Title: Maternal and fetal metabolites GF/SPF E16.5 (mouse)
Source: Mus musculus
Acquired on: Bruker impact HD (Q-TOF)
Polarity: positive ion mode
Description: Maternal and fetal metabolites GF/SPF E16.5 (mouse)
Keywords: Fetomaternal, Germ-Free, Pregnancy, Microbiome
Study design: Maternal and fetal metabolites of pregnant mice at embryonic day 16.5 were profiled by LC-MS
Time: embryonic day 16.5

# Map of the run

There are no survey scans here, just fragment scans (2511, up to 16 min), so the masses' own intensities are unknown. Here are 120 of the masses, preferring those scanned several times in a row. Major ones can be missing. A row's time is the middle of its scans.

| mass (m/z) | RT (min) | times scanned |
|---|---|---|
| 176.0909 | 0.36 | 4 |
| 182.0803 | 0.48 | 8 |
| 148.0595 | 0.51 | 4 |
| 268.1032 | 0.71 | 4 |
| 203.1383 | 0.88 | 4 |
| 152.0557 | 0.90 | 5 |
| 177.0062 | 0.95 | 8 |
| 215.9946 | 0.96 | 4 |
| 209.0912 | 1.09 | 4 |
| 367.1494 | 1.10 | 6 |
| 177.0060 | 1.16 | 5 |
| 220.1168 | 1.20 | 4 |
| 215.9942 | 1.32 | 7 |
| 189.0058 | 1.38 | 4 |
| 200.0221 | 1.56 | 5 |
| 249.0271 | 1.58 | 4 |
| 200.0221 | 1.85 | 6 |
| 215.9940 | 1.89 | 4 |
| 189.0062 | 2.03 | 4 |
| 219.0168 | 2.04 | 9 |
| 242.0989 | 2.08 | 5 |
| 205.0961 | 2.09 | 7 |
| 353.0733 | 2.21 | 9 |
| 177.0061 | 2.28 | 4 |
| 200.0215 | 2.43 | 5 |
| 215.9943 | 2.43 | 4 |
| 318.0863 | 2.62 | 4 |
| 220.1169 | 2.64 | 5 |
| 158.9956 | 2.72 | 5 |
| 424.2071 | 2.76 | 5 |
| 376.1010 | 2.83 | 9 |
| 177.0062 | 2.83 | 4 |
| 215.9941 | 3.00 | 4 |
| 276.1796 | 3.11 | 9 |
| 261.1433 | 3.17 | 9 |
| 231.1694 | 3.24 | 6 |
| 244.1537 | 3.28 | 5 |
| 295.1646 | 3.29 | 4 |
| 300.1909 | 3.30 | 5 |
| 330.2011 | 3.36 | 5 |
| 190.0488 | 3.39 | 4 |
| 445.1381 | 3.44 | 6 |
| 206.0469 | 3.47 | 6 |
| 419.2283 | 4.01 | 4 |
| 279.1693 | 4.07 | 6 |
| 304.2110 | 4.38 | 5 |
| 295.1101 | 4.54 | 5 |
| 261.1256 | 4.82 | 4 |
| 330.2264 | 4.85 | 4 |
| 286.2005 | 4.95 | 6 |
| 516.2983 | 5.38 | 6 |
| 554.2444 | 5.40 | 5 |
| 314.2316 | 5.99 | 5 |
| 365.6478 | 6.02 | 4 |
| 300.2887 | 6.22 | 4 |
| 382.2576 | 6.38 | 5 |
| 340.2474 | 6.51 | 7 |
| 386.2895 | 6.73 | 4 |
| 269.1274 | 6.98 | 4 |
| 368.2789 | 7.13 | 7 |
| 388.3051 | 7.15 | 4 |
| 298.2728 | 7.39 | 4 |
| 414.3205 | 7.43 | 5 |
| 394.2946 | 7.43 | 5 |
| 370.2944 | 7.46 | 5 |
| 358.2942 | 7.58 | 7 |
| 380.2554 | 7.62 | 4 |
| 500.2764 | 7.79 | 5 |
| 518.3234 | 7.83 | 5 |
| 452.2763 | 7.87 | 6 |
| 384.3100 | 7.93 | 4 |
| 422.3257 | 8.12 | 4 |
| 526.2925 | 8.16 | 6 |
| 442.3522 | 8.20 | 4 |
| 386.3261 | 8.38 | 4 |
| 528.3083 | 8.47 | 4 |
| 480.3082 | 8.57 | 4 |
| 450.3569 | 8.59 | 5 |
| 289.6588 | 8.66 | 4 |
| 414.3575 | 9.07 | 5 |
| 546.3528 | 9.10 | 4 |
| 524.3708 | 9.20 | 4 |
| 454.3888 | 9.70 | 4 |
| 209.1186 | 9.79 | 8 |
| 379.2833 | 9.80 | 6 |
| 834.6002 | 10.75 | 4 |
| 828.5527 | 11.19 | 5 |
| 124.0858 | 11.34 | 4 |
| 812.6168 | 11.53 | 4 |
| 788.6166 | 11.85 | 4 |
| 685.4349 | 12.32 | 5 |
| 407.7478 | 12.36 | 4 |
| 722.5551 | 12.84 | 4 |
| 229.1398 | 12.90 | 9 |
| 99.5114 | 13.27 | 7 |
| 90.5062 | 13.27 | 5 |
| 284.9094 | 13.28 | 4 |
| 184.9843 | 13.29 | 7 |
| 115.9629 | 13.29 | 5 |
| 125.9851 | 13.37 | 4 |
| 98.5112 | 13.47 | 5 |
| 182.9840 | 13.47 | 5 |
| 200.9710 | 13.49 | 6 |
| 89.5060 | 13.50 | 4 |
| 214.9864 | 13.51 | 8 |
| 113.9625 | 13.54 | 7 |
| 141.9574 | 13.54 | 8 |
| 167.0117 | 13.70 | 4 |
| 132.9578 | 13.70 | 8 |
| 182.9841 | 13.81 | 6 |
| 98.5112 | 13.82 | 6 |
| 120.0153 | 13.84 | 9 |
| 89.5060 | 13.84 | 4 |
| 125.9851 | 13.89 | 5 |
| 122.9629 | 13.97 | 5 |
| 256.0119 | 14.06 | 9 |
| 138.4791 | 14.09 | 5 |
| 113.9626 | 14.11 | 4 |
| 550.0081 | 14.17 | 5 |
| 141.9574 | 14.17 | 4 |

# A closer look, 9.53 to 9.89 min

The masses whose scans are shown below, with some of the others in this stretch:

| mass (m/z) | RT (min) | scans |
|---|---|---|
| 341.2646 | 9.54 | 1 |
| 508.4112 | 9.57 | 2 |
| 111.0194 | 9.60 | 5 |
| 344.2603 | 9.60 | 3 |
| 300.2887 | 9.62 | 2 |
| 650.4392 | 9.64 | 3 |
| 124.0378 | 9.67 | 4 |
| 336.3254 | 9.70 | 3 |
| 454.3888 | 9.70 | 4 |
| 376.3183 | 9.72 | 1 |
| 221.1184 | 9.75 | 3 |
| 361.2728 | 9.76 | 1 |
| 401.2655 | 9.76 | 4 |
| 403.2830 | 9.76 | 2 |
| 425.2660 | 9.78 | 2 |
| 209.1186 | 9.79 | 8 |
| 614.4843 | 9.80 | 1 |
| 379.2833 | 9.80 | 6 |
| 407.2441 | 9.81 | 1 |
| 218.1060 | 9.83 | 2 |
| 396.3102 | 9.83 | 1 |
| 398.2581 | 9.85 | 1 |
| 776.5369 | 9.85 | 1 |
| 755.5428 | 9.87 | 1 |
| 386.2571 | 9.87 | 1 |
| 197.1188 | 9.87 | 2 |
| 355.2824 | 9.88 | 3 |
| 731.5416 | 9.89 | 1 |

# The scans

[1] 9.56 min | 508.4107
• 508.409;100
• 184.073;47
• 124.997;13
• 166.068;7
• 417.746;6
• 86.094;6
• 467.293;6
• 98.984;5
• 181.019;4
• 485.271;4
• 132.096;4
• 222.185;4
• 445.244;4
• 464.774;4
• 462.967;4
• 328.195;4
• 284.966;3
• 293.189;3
Ion formula probably C27H59NO5P+.
Assigned peaks: 98.984 H4O4P+ | 184.073 C5H15NO4P+ | 222.185 C14H24NO+ | 508.409 C27H59NO5P+ (precursor)

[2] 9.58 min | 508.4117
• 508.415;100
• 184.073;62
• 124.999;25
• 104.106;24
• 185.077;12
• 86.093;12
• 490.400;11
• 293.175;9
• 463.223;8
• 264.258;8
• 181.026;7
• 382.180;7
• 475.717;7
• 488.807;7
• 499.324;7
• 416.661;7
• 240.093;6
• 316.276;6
Precursor loses H2O to 490.400. Low-mass fragments fit 104.106 C5H14NO+. Commonly read as 104.106 (choline), though other structures fit. Candidate ion formulas, none certain: C27H59NO5P+ 0.19. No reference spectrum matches.

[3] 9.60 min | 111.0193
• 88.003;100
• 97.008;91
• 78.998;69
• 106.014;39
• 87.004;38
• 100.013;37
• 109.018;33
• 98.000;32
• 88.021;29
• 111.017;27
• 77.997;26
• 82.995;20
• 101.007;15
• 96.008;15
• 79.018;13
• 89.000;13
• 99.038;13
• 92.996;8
Low-mass fragments fit 96.008 C4H2NO2+. No formula scored well. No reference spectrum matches.

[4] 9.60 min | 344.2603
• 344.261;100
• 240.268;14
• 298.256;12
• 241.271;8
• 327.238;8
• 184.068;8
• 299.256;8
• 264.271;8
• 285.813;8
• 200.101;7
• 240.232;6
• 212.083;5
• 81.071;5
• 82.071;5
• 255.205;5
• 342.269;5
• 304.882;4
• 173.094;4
Precursor loses CH2O2 to 298.256. Low-mass fragments fit 81.071 C6H9+. No formula scored well. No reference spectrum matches.

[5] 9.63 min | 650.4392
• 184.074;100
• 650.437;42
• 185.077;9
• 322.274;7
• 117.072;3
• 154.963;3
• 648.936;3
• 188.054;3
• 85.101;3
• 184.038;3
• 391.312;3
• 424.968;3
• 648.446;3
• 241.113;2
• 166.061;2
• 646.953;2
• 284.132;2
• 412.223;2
Tentatively the lipid PC 25:1;O (C33H64NO9P, [M+H]+).
Assigned peaks: 322.274 C20H36NO2+ | 650.437 C33H65NO9P+ (precursor)

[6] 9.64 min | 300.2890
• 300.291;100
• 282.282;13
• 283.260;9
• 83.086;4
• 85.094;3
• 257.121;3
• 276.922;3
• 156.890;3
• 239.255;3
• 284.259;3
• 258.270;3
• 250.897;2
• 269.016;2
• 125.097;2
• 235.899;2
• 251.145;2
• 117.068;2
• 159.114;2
Composition C18H38NO2+; not identified further.

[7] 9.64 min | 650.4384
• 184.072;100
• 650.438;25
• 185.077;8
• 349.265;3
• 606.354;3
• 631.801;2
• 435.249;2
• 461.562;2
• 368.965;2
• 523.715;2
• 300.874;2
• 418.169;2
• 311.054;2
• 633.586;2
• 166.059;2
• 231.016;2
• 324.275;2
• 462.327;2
Tentatively the lipid PC 25:1;O (C33H64NO9P, [M+H]+). This scan alone may not settle the call.
Assigned peaks: 184.072 C5H15NO4P+ | 650.438 C33H65NO9P+ (precursor)

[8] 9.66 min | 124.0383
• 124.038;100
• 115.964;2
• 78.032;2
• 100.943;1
Ion formula probably C6H6NO2+.

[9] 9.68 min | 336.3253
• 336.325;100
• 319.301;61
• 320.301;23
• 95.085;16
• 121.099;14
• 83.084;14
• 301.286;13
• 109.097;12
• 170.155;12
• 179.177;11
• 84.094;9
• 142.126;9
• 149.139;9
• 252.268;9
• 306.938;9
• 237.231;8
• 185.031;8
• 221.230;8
Composition C22H42NO+; not identified further. This scan alone may not settle the call.

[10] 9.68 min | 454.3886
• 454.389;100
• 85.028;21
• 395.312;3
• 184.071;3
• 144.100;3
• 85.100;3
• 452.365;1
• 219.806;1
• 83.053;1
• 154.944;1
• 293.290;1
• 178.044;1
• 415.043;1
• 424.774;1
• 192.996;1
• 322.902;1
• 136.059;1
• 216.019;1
Fragments are those of a acylcarnitine. Mass fits CAR 20:1, C27H51NO4, as [M+H]+. Double-bond position and branching are not determined.
Assigned peaks: 85.028 C4H5O2+ | 85.100 C6H13+ | 136.059 C4H10NO4+ | 144.100 C7H14NO2+ | 395.312 C24H43O4+ loss of C3H9N | 454.389 C27H52NO4+ (precursor)

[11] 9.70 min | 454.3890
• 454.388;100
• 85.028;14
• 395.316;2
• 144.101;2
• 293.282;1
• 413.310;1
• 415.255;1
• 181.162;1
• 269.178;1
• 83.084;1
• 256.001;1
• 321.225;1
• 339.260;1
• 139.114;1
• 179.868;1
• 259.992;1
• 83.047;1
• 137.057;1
Lipid: CAR 20:1 (C27H51NO4, [M+H]+).
Assigned peaks: 83.084 C6H11+ | 85.028 C4H5O2+ | 144.101 C7H14NO2+ | 293.282 C20H37O+ loss of C7H15NO3 | 395.316 C24H43O4+ loss of C3H9N | 454.388 C27H52NO4+ (precursor)

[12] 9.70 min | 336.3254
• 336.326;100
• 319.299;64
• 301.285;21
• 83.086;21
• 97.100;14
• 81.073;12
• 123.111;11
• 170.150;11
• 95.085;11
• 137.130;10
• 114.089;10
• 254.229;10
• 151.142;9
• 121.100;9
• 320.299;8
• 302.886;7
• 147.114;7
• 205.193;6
Likely the lipid FA 22:2 amide (C22H41NO, [M+H]+).
Assigned peaks: 83.086 C6H11+ | 95.085 C7H11+ | 97.100 C7H13+ | 114.089 C6H12NO+ | 121.100 C9H13+ | 147.114 C11H15+ | 205.193 C15H25+ loss of C7H17NO | 301.285 C22H37+ loss of H2O + NH3 | 319.299 C22H39O+ loss of NH3 | 336.326 C22H42NO+ (precursor)

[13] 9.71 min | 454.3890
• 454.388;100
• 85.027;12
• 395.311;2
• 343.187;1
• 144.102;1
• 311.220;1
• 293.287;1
Lipid: CAR 20:1 (C27H51NO4, [M+H]+).
Assigned peaks: 85.027 C4H5O2+ | 144.102 C7H14NO2+ | 311.220 C18H31O4+ loss of C9H21N | 395.311 C24H43O4+ loss of C3H9N | 454.388 C27H52NO4+ (precursor)

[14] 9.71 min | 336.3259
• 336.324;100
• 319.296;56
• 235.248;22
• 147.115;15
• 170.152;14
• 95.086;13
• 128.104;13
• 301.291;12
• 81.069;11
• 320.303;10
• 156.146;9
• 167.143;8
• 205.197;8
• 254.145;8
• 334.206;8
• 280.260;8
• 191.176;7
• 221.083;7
Ion formula probably C22H42NO+.
Assigned peaks: 81.069 C6H9+ | 95.086 C7H11+ | 147.115 C11H15+ | 167.143 C11H19O+ loss of C11H23N | 170.152 C10H20NO+ loss of C12H22 | 191.176 C14H23+ loss of C8H19NO | 280.260 C18H34NO+ loss of C4H8 | 319.296 C22H39O+ loss of NH3 | 336.324 C22H42NO+ (precursor)

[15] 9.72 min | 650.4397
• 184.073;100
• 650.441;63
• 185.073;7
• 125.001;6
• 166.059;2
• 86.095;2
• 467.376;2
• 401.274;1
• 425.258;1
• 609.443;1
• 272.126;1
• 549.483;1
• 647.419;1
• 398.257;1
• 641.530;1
Tentatively the lipid PC 25:1;O (C33H64NO9P, [M+H]+).

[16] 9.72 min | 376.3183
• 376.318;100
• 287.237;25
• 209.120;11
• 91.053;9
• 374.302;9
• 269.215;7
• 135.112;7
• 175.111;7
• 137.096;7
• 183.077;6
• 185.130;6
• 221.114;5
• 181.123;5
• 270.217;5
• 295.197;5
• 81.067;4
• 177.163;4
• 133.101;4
Low-mass fragments fit 133.101 C10H13+. No formula scored well. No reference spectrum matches.

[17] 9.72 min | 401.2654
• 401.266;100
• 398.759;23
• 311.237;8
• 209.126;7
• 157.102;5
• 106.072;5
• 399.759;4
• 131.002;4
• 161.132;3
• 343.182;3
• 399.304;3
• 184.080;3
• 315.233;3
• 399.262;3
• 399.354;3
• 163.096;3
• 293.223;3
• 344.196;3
Ion formula probably C23H38NaO4+. Another ion of the same compound would help confirm this.

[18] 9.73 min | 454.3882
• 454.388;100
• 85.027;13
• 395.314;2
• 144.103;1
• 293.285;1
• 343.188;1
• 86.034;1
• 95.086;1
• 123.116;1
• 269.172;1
Tentatively the lipid CAR 20:1 (C27H52NO4, [M]+).
Assigned peaks: 85.027 C4H5O2+ | 95.086 C7H11+ | 123.116 C9H15+ | 269.172 C15H25O4+ loss of C12H27N | 395.314 C24H43O4+ loss of C3H9N | 454.388 C27H52NO4+ (precursor)

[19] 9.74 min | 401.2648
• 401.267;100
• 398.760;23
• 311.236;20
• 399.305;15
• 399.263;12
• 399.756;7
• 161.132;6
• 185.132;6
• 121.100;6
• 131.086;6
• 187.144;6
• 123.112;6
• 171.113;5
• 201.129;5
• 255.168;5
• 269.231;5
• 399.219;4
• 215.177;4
Ion formula probably C23H38NaO4+. Another ion of the same compound would help confirm this.

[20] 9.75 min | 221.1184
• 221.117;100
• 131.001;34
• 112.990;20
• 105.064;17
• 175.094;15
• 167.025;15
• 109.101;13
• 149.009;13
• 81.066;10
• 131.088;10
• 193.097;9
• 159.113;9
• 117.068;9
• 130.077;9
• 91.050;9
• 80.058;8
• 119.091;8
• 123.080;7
Low-mass fragments fit 109.101 C8H13+. No formula scored well. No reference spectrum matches.

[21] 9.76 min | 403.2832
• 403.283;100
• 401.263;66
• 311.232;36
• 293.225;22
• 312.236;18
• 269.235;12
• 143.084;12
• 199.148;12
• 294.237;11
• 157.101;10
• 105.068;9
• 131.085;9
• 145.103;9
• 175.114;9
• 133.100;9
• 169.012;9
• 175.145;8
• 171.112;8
Ion formula probably C25H39O4+.

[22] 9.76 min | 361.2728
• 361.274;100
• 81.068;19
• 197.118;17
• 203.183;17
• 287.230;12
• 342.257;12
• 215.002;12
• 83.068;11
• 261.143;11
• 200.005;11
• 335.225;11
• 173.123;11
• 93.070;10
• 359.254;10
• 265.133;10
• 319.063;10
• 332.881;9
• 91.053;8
Ion formula probably C23H37O3+.

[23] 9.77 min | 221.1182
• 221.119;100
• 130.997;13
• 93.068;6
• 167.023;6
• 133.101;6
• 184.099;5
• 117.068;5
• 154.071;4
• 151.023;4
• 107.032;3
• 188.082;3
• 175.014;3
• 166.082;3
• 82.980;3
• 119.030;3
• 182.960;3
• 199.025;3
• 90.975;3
Low-mass fragments fit 133.101 C10H13+. No formula scored well. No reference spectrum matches.

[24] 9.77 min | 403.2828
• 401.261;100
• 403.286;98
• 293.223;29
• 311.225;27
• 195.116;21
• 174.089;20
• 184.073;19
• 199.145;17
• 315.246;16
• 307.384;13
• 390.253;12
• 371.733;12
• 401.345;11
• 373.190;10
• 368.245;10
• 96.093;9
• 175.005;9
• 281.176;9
Ion formula probably C25H39O4+. This scan alone may not settle the call.

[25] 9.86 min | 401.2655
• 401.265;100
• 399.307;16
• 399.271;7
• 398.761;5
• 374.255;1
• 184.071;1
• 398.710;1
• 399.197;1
Composition C23H38NaO4+; not identified further. Another ion of the same compound would help confirm this.

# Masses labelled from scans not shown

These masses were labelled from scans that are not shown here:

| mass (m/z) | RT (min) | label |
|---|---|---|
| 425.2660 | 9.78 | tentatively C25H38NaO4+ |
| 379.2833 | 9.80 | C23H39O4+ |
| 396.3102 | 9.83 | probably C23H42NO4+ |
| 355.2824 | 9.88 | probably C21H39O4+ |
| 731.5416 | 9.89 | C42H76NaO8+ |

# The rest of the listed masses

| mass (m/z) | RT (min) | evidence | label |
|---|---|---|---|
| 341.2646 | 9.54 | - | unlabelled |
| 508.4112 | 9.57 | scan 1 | tentatively C27H59NO5P+ |
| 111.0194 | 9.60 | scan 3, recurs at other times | unlabelled (perhaps background, or a peak's tail) |
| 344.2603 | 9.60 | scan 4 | unlabelled |
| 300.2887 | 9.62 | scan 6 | probably C18H38NO2+ |
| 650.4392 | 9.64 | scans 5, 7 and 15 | tentatively PC 25:1;O, C33H64NO9P [M+H]+ |
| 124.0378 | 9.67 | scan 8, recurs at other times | tentatively C6H6NO2+ (perhaps background, or a peak's tail) |
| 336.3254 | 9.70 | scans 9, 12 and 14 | likely FA 22:2 amide, C22H41NO [M+H]+, usually a lab contaminant |
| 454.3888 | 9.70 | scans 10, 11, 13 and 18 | CAR 20:1, C27H51NO4 [M+H]+ |
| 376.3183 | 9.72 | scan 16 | unlabelled |
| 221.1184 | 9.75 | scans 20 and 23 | unlabelled |
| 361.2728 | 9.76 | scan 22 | tentatively C23H37O3+ |
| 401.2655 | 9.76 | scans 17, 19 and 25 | tentatively C23H38NaO4+ |
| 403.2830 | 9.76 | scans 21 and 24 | tentatively C25H39O4+ |
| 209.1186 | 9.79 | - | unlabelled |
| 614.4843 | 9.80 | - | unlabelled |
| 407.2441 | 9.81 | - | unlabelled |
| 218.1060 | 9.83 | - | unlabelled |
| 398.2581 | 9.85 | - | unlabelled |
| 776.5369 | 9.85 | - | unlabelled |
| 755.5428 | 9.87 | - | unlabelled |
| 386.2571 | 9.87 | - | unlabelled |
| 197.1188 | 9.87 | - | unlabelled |